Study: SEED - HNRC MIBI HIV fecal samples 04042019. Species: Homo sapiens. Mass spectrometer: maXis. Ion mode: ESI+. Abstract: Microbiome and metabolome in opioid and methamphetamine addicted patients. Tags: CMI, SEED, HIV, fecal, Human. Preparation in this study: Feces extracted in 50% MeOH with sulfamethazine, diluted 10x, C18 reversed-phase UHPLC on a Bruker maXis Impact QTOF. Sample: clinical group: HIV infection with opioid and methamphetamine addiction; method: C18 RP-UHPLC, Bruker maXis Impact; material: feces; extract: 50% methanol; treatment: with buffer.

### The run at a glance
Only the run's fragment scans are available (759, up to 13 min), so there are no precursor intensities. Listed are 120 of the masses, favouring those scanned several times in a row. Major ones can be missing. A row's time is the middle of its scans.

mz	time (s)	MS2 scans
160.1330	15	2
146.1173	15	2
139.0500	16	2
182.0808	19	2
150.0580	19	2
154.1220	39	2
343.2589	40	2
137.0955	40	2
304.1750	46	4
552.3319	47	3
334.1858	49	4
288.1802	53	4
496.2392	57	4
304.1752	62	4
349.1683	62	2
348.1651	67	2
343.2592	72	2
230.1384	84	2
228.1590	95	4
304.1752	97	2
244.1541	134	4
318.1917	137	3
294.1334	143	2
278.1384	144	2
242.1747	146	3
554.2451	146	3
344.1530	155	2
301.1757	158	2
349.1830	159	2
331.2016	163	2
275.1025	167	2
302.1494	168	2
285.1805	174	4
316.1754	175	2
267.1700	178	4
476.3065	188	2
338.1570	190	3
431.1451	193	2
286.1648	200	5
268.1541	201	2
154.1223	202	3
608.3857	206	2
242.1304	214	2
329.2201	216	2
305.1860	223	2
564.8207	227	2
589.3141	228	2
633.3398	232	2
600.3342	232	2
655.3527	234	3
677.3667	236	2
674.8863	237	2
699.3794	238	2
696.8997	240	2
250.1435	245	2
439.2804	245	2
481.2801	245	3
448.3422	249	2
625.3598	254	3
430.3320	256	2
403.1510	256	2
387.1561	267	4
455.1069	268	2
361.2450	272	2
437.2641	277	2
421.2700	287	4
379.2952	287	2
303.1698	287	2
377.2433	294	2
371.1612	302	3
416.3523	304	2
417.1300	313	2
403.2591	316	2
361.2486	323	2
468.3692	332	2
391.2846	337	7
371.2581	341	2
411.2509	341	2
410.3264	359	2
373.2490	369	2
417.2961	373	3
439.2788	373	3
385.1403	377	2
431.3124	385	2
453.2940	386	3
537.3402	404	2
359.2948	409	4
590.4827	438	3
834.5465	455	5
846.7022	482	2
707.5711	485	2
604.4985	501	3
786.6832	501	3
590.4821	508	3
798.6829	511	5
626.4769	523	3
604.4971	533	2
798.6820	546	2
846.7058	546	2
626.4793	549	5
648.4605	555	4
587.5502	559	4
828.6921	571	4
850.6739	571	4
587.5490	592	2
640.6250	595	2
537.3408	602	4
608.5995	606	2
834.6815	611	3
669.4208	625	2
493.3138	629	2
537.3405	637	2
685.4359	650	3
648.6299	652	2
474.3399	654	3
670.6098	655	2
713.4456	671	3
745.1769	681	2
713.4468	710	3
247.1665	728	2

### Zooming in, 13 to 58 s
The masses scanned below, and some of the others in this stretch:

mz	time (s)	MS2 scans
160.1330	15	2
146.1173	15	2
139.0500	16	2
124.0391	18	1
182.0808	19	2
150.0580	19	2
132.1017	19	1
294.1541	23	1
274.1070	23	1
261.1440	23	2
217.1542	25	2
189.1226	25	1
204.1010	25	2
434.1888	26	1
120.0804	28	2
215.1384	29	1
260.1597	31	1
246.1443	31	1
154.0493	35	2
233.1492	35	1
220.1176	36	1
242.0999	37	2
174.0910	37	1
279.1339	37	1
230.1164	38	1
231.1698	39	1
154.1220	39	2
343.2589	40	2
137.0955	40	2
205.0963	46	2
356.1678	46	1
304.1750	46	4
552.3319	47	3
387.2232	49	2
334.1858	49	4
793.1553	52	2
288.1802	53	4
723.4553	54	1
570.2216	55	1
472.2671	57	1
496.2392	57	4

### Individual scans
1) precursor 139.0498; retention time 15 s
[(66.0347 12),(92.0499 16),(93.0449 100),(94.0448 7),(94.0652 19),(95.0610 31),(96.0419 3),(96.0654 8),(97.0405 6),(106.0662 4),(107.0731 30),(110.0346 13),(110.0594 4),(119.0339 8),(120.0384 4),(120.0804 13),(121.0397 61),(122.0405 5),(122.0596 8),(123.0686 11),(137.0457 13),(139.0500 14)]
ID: Likely Urocanic acid, O=C(O)C=Cc1cnc[nH]1 (C6H6N2O2, [M+H]+). Class: Azoles.
Assigned peaks: m/z 121.0397 C6H5N2O+ | m/z 95.0610 C5H7N2+ | m/z 93.0449 C5H5N2+ | m/z 66.0347 C4H4N+
Possible structures for C6H6N2O2 [M+H]+ (probability): Urocanic acid, O=C(O)C=Cc1cnc[nH]1 0.79 | 2-(1H-pyrimidin-6-ylidene)acetic acid, O=C(O)C=C1C=CN=CN1 0.06 | something else 0.15

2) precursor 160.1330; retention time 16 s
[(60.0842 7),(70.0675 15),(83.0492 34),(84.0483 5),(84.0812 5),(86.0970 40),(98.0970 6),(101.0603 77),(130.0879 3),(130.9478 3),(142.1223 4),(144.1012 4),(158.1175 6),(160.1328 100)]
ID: The ion is C8H18NO2+.
Assigned peaks: m/z 160.1328 precursor | m/z 144.1012 C7H14NO2+ | m/z 142.1223 C8H16NO+ | m/z 101.0603 C5H9O2+ | m/z 98.0970 C6H12N+ | m/z 86.0970 C5H12N+ | m/z 84.0812 C5H10N+ | m/z 83.0492 C5H7O+

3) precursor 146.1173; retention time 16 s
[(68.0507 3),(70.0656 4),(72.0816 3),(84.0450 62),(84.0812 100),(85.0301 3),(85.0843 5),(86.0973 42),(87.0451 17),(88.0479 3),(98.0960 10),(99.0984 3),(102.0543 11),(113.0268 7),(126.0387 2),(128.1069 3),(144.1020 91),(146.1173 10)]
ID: The ion is C7H16NO2+.
Assigned peaks: m/z 146.1173 precursor | m/z 102.0543 C4H8NO2+ | m/z 98.0960 C6H12N+ | m/z 86.0973 C5H12N+ | m/z 84.0812 C5H10N+ | m/z 84.0450 C4H6NO+

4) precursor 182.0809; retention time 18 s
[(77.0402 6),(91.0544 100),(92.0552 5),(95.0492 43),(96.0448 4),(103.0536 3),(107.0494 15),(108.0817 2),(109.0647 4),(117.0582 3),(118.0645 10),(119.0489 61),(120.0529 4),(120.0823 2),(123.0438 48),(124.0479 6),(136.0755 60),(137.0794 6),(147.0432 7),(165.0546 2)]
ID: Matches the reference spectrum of Tyrosine. Formula C9H11NO3, ion [M+H]+, structure NC(Cc1ccc(O)cc1)C(=O)O.
Assigned peaks: m/z 165.0546 C9H9O3+ | m/z 147.0432 C9H7O2+ | m/z 136.0755 C8H10NO+ tyrosine immonium | m/z 123.0438 C7H7O2+ | m/z 119.0489 C8H7O+ | m/z 109.0647 C7H9O+ | m/z 107.0494 C7H7O+ hydroxybenzyl | m/z 95.0492 C6H7O+ | m/z 91.0544 C7H7+ benzyl/tropylium

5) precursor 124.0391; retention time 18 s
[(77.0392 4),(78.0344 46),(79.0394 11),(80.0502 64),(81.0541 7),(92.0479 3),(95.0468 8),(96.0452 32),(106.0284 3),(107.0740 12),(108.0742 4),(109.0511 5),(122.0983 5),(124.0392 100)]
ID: Likely nicotinic acid, O=C(O)c1cccnc1 (C6H5NO2, [M+H]+). Class: Pyridines and derivatives.
Assigned peaks: m/z 124.0392 precursor | m/z 106.0284 C6H4NO+ | m/z 96.0452 C5H6NO+ | m/z 80.0502 C5H6N+ | m/z 78.0344 C5H4N+
Possible structures for C6H5NO2 [M+H]+ (probability): nicotinic acid, O=C(O)c1cccnc1 0.83 | 1,4-dihydrofuro[3,4-b]pyrrol-6-one, O=C1OCc2cc[nH]c21 0.04 | something else 0.13

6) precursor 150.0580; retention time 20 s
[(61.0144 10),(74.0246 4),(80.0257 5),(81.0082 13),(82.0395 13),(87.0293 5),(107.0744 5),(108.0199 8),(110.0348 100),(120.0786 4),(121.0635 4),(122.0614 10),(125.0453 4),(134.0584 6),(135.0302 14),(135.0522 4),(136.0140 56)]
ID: Ion formula probably C5H12NO2S+. Much of the strong signal is not assigned to this ion.

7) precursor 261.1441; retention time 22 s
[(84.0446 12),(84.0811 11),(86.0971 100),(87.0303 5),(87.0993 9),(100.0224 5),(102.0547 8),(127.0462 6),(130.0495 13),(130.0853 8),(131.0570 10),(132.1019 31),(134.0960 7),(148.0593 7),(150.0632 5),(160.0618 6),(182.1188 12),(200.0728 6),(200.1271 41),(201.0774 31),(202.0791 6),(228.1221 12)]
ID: Ion formula probably C11H21N2O5+. The call may need more than this one scan.
Assigned peaks: m/z 200.1271 C10H18NO3+ | m/z 148.0593 C5H10NO4+ | m/z 134.0960 C9H12N+ | m/z 132.1019 C6H14NO2+ | m/z 130.0853 C6H12NO2+ | m/z 130.0495 C5H8NO3+ | m/z 102.0547 C4H8NO2+ | m/z 86.0971 C5H12N+ | m/z 84.0811 C5H10N+ | m/z 84.0446 C4H6NO+

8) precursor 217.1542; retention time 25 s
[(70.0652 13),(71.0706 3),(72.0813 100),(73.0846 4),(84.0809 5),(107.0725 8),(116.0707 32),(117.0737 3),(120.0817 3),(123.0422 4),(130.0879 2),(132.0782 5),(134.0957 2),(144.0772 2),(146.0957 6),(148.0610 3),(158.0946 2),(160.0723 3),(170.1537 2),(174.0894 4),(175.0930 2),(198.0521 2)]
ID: Likely formula C10H20N2O3 ([M+H]+, ion C10H21N2O3+). Class: Carboxylic acids and derivatives.
Assigned peaks: m/z 146.0957 C10H12N+ | m/z 116.0707 C5H10NO2+ | m/z 84.0809 C5H10N+ | m/z 72.0813 C4H10N+ | m/z 70.0652 C4H8N+
Possible structures for C10H20N2O3 [M+H]+ (probability): Valylvaline, CC(C)C(N)C(=O)NC(C(=O)O)C(C)C 0.16 | something else 0.84

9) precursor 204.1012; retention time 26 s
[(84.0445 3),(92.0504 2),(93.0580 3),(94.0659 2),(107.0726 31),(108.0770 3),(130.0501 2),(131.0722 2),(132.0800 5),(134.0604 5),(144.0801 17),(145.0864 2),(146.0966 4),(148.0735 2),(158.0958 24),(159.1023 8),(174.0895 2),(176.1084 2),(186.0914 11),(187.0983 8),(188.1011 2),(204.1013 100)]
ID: The ion is C12H14NO2+.
Assigned peaks: m/z 204.1013 precursor | m/z 187.0983 C12H13NO+• | m/z 186.0914 C12H12NO+ | m/z 158.0958 C11H12N+ | m/z 146.0966 C10H12N+ | m/z 144.0801 C10H10N+ | m/z 134.0604 C8H8NO+ | m/z 132.0800 C9H10N+ | m/z 107.0726 C7H9N+• | m/z 94.0659 C6H8N+ | m/z 84.0445 C4H6NO+
Possible structures for C12H13NO2 [M+H]+ (probability): Cc1ccc(Cc2ccc(CO)o2)cn1 (in silico) 0.11 | something else 0.89

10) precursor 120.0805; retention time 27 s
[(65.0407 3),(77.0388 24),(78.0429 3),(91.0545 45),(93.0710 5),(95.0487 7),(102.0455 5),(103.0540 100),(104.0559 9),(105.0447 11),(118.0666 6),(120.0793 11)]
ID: The ion is C8H10N+.
Assigned peaks: m/z 120.0793 precursor | m/z 103.0540 C8H7+ | m/z 91.0545 C7H7+ | m/z 77.0388 C6H5+

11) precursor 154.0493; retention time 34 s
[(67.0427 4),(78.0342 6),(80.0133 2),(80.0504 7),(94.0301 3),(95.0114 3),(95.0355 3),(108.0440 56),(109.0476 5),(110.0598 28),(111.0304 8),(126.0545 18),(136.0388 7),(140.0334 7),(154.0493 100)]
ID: Likely formula C7H7NO3 ([M+H]+, ion C7H8NO3+). Class: Pyridines and derivatives.
Assigned peaks: m/z 154.0493 precursor | m/z 140.0334 C6H6NO3+ | m/z 136.0388 C7H6NO2+ | m/z 126.0545 C6H8NO2+ | m/z 111.0304 C5H5NO2+• | m/z 110.0598 C6H8NO+ | m/z 108.0440 C6H6NO+ | m/z 78.0342 C5H4N+
Possible structures for C7H7NO3 [M+H]+ (probability): 1-Methyl-6-oxo-1,6-dihydropyridine-3-carboxylic acid, Cn1cc(C(=O)O)ccc1=O 0.19 | something else 0.81

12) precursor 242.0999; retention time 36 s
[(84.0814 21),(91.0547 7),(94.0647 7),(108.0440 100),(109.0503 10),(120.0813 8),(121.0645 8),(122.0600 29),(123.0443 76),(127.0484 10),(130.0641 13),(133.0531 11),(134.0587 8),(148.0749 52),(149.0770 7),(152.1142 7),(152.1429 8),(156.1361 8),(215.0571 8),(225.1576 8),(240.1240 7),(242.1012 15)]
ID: Ion formula probably C9H17NNaO5+. Another ion of the same compound would help confirm this.
Assigned peaks: m/z 242.1012 precursor | m/z 148.0749 C9H10NO+ | m/z 130.0641 C9H8N+ | m/z 123.0443 C7H7O2+ | m/z 122.0600 C7H8NO+ | m/z 121.0645 C8H9O+ | m/z 120.0813 C8H10N+ | m/z 108.0440 C6H6NO+ | m/z 94.0647 C6H8N+ | m/z 91.0547 C7H7+ | m/z 84.0814 C5H10N+

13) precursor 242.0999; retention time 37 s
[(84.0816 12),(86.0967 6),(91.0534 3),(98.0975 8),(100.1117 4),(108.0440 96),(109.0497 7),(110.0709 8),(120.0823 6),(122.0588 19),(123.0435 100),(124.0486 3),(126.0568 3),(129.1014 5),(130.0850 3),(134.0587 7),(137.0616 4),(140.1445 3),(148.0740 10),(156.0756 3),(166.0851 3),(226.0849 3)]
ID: Ion formula probably C9H17NNaO5+. Another ion of the same compound would help confirm this.
Assigned peaks: m/z 148.0740 C7H11NNaO+ | m/z 123.0435 C7H7O2+ | m/z 108.0440 C6H6NO+ | m/z 86.0967 C5H12N+

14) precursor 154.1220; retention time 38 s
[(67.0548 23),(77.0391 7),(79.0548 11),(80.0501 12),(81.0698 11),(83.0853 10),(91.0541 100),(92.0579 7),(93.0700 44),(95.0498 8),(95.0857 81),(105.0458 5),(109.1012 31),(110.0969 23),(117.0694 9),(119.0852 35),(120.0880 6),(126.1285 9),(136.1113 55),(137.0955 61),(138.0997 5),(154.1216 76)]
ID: The ion is C9H16NO+.
Assigned peaks: m/z 154.1216 precursor | m/z 137.0955 C9H13O+ | m/z 136.1113 C9H14N+ | m/z 126.1285 C8H16N+ | m/z 119.0852 C9H11+ | m/z 110.0969 C7H12N+ | m/z 109.1012 C8H13+ | m/z 95.0857 C7H11+ | m/z 95.0498 C6H7O+ | m/z 93.0700 C7H9+ | m/z 91.0541 C7H7+ | m/z 83.0853 C6H11+ | m/z 81.0698 C6H9+ | m/z 80.0501 C5H6N+ | m/z 79.0548 C6H7+ | m/z 77.0391 C6H5+ | m/z 67.0548 C5H7+

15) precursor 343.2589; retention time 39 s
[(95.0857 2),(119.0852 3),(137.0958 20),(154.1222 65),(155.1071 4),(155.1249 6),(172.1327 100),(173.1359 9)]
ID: The ion is C18H35N2O4+. Class: Carboxylic acids and derivatives.
Assigned peaks: m/z 172.1327 C9H18NO2+ | m/z 154.1222 C9H16NO+ | m/z 137.0958 C9H13O+

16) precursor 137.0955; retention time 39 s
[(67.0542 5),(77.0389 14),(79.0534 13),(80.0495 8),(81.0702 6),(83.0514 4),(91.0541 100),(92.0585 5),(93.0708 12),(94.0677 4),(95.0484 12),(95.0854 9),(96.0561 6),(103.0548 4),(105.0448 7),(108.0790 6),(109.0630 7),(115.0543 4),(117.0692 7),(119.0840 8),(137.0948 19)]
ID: Ion formula probably C9H13O+.
Assigned peaks: m/z 137.0948 precursor | m/z 103.0548 C8H7+ | m/z 95.0854 C7H11+ | m/z 95.0484 C6H7O+ | m/z 91.0541 C7H7+ | m/z 81.0702 C6H9+ | m/z 79.0534 C6H7+ | m/z 77.0389 C6H5+ | m/z 67.0542 C5H7+

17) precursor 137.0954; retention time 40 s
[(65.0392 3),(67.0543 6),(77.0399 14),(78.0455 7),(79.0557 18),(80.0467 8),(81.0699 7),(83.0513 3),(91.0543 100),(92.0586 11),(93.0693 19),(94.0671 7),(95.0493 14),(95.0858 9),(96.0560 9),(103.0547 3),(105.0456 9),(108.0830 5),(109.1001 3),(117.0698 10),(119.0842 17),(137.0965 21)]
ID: Ion formula probably C9H13O+.
Assigned peaks: m/z 137.0965 precursor | m/z 95.0858 C7H11+ | m/z 95.0493 C6H7O+ | m/z 93.0693 C7H9+ | m/z 91.0543 C7H7+ | m/z 81.0699 C6H9+ | m/z 67.0543 C5H7+

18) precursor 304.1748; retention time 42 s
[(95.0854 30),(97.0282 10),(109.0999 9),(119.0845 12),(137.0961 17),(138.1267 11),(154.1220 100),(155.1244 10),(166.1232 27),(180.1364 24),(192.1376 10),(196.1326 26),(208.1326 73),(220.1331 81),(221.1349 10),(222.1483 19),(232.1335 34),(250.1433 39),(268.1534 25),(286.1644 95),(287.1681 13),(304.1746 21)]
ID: Likely formula C14H25NO6 ([M+H]+, ion C14H26NO6+).
Assigned peaks: m/z 304.1746 precursor | m/z 286.1644 C14H24NO5+ | m/z 268.1534 C14H22NO4+ | m/z 250.1433 C14H20NO3+ | m/z 232.1335 C14H18NO2+ | m/z 222.1483 C13H20NO2+ | m/z 220.1331 C13H18NO2+ | m/z 208.1326 C12H18NO2+ | m/z 196.1326 C11H18NO2+ | m/z 192.1376 C12H18NO+ | m/z 166.1232 C10H16NO+ | m/z 154.1220 C9H16NO+ | m/z 138.1267 C9H16N+ | m/z 137.0961 C9H13O+ | m/z 119.0845 C9H11+ | m/z 97.0282 C5H5O2+ | m/z 95.0854 C7H11+
Possible structures for C14H25NO6 [M+H]+ (probability): O=C(O)CC1(CNCC2(O)OCC(O)C2O)CCCCC1 (in silico) 0.14 | CC(C)CC1CC(=O)N(CC2(O)OCC(O)C(O)C2O)C1 0.03 | something else 0.83

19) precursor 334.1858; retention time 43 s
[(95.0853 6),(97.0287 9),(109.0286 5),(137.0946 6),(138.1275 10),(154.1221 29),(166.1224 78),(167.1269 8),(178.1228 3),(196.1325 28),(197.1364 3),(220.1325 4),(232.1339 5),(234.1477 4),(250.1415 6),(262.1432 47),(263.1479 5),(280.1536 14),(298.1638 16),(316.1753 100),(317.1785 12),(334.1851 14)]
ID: Likely formula C15H27NO7 ([M+H]+, ion C15H28NO7+).
Assigned peaks: m/z 334.1851 precursor | m/z 316.1753 C15H26NO6+ | m/z 298.1638 C15H24NO5+ | m/z 280.1536 C15H22NO4+ | m/z 262.1432 C15H20NO3+ | m/z 232.1339 C14H18NO2+ | m/z 196.1325 C11H18NO2+ | m/z 166.1224 C10H16NO+ | m/z 154.1221 C9H16NO+ | m/z 138.1275 C9H16N+ | m/z 109.0286 C6H5O2+ | m/z 97.0287 C5H5O2+ | m/z 95.0853 C7H11+

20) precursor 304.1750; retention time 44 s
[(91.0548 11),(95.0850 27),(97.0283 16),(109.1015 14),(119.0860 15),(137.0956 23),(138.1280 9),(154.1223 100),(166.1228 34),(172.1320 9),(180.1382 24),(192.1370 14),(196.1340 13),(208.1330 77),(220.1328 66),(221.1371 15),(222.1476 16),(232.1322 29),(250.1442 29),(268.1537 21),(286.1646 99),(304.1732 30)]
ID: Likely formula C14H25NO6 ([M+H]+, ion C14H26NO6+).
Assigned peaks: m/z 304.1732 precursor | m/z 286.1646 C14H24NO5+ | m/z 268.1537 C14H22NO4+ | m/z 250.1442 C14H20NO3+ | m/z 232.1322 C14H18NO2+ | m/z 222.1476 C13H20NO2+ | m/z 220.1328 C13H18NO2+ | m/z 208.1330 C12H18NO2+ | m/z 192.1370 C12H18NO+ | m/z 180.1382 C11H18NO+ | m/z 172.1320 C9H18NO2+ | m/z 166.1228 C10H16NO+ | m/z 154.1223 C9H16NO+ | m/z 138.1280 C9H16N+ | m/z 137.0956 C9H13O+ | m/z 119.0860 C9H11+ | m/z 109.1015 C8H13+ | m/z 97.0283 C5H5O2+ | m/z 95.0850 C7H11+ | m/z 91.0548 C7H7+
Possible structures for C14H25NO6 [M+H]+ (probability): O=C(O)CC1(CNCC2(O)OCC(O)C2O)CCCCC1 (in silico) 0.14 | CC(C)CC1CC(=O)N(CC2(O)OCC(O)C(O)C2O)C1 0.03 | something else 0.83

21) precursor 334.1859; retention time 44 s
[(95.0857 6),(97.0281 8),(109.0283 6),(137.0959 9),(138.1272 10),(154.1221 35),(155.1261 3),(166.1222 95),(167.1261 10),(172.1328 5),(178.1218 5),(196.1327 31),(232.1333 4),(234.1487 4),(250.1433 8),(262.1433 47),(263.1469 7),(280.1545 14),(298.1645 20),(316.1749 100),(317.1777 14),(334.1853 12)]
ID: Likely formula C15H27NO7 ([M+H]+, ion C15H28NO7+).
Assigned peaks: m/z 334.1853 precursor | m/z 316.1749 C15H26NO6+ | m/z 298.1645 C15H24NO5+ | m/z 280.1545 C15H22NO4+ | m/z 262.1433 C15H20NO3+ | m/z 250.1433 C14H20NO3+ | m/z 234.1487 C14H20NO2+ | m/z 232.1333 C14H18NO2+ | m/z 196.1327 C11H18NO2+ | m/z 178.1218 C11H16NO+ | m/z 172.1328 C9H18NO2+ | m/z 166.1222 C10H16NO+ | m/z 154.1221 C9H16NO+ | m/z 138.1272 C9H16N+ | m/z 137.0959 C9H13O+ | m/z 109.0283 C6H5O2+ | m/z 97.0281 C5H5O2+ | m/z 95.0857 C7H11+

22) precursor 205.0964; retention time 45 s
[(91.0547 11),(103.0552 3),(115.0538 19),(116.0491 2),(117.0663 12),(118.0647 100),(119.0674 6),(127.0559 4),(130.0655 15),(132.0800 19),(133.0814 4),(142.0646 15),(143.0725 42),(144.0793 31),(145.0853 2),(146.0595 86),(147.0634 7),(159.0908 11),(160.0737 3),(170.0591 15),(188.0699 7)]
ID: [M+H]+ of Tryptophan (C11H12N2O2); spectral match. NC(Cc1c[nH]c2ccccc12)C(=O)O.
Assigned peaks: m/z 188.0699 C11H10NO2+ | m/z 170.0591 C11H8NO+ | m/z 159.0908 C10H11N2+ tryptophan immonium | m/z 146.0595 C9H8NO+ | m/z 143.0725 C10H9N+• | m/z 142.0646 C10H8N+ | m/z 132.0800 C9H10N+ | m/z 130.0655 C9H8N+ indolylmethyl (quinolinium) | m/z 118.0647 C8H8N+ | m/z 117.0663 C4H9N2O2+ | m/z 115.0538 C9H7+ | m/z 91.0547 C7H7+

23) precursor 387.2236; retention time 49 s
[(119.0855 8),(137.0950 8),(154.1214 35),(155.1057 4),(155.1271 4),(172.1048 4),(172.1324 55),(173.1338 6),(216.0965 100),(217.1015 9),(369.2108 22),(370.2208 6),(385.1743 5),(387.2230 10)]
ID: Ion formula probably C17H31N4O6+. Another ion of the same compound would help confirm this.
Assigned peaks: m/z 387.2230 precursor | m/z 369.2108 C17H29N4O5+ | m/z 216.0965 C8H14N3O4+ | m/z 172.1324 C9H18NO2+ | m/z 137.0950 C9H13O+ | m/z 119.0855 C9H11+

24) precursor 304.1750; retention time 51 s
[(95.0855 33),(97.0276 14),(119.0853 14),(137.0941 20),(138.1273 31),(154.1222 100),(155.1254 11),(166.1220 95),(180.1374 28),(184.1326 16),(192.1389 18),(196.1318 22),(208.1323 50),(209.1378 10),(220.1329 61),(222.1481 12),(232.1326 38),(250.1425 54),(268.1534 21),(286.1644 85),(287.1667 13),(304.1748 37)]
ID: Likely formula C14H25NO6 ([M+H]+, ion C14H26NO6+).
Assigned peaks: m/z 304.1748 precursor | m/z 286.1644 C14H24NO5+ | m/z 268.1534 C14H22NO4+ | m/z 250.1425 C14H20NO3+ | m/z 232.1326 C14H18NO2+ | m/z 222.1481 C13H20NO2+ | m/z 220.1329 C13H18NO2+ | m/z 208.1323 C12H18NO2+ | m/z 192.1389 C12H18NO+ | m/z 184.1326 C10H18NO2+ | m/z 180.1374 C11H18NO+ | m/z 166.1220 C10H16NO+ | m/z 154.1222 C9H16NO+ | m/z 138.1273 C9H16N+ | m/z 119.0853 C9H11+ | m/z 97.0276 C5H5O2+ | m/z 95.0855 C7H11+
Possible structures for C14H25NO6 [M+H]+ (probability): O=C(O)CC1(CNCC2(O)OCC(O)C2O)CCCCC1 (in silico) 0.14 | CC(C)CC1CC(=O)N(CC2(O)OCC(O)C(O)C2O)C1 0.03 | something else 0.83

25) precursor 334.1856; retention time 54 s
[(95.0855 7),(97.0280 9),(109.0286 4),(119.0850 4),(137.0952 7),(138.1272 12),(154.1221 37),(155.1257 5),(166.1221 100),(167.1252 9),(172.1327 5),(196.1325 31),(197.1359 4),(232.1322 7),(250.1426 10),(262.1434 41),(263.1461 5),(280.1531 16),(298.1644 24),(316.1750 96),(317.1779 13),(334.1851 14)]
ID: Likely formula C15H27NO7 ([M+H]+, ion C15H28NO7+).
Assigned peaks: m/z 334.1851 precursor | m/z 316.1750 C15H26NO6+ | m/z 298.1644 C15H24NO5+ | m/z 280.1531 C15H22NO4+ | m/z 262.1434 C15H20NO3+ | m/z 250.1426 C14H20NO3+ | m/z 232.1322 C14H18NO2+ | m/z 196.1325 C11H18NO2+ | m/z 172.1327 C9H18NO2+ | m/z 166.1221 C10H16NO+ | m/z 154.1221 C9H16NO+ | m/z 138.1272 C9H16N+ | m/z 137.0952 C9H13O+ | m/z 119.0850 C9H11+ | m/z 109.0286 C6H5O2+ | m/z 97.0280 C5H5O2+ | m/z 95.0855 C7H11+

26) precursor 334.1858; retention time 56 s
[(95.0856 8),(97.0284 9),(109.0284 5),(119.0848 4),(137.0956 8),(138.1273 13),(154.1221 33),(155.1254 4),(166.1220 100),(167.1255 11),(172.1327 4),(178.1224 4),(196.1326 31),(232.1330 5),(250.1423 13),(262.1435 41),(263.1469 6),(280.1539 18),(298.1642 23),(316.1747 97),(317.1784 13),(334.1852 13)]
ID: Likely formula C15H27NO7 ([M+H]+, ion C15H28NO7+).
Assigned peaks: m/z 334.1852 precursor | m/z 316.1747 C15H26NO6+ | m/z 298.1642 C15H24NO5+ | m/z 280.1539 C15H22NO4+ | m/z 262.1435 C15H20NO3+ | m/z 250.1423 C14H20NO3+ | m/z 232.1330 C14H18NO2+ | m/z 196.1326 C11H18NO2+ | m/z 166.1220 C10H16NO+ | m/z 154.1221 C9H16NO+ | m/z 138.1273 C9H16N+ | m/z 137.0956 C9H13O+ | m/z 109.0284 C6H5O2+ | m/z 97.0284 C5H5O2+ | m/z 95.0856 C7H11+

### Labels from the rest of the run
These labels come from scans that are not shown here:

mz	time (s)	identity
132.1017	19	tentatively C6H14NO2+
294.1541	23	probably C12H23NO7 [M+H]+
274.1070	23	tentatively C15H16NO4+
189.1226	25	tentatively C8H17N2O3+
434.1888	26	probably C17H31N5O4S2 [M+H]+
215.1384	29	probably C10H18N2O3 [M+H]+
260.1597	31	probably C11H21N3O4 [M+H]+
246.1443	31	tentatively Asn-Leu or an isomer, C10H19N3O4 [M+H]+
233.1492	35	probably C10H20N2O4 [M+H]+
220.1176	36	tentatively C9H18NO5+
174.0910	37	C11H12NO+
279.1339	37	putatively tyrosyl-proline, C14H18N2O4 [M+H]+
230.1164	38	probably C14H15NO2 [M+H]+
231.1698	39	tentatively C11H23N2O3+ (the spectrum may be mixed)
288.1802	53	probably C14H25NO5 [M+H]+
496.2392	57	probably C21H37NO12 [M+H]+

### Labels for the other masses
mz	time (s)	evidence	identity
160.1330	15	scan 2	C8H18NO2+
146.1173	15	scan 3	C7H16NO2+
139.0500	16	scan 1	likely Urocanic acid, C6H6N2O2 [M+H]+
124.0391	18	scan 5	likely nicotinic acid, C6H5NO2 [M+H]+
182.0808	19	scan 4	putatively Tyrosine, C9H11NO3 [M+H]+
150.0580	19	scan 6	tentatively C5H12NO2S+ (the spectrum may be mixed)
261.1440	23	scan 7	tentatively C11H21N2O5+
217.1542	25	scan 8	probably C10H20N2O3 [M+H]+
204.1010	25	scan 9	C12H14NO2+
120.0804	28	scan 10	C8H10N+
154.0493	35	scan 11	probably C7H7NO3 [M+H]+
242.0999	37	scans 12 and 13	tentatively C9H17NNaO5+
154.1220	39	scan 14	C9H16NO+
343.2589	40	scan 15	C18H35N2O4+
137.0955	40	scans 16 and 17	tentatively C9H13O+
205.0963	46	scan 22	putatively Tryptophan, C11H12N2O2 [M+H]+
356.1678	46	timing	probably [M+Na]+ of the molecule that gives 334.1858 (C15H27NO7)
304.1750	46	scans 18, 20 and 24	probably C14H25NO6 [M+H]+
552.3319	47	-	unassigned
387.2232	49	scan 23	tentatively C17H31N4O6+
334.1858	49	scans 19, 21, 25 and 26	probably C15H27NO7 [M+H]+
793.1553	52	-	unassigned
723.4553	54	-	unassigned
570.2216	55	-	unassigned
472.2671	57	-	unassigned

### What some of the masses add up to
- At 49 s, 2 masses probably come from one molecule, C15H27NO7: 334.1858 [M+H]+ and 356.1678 [M+Na]+.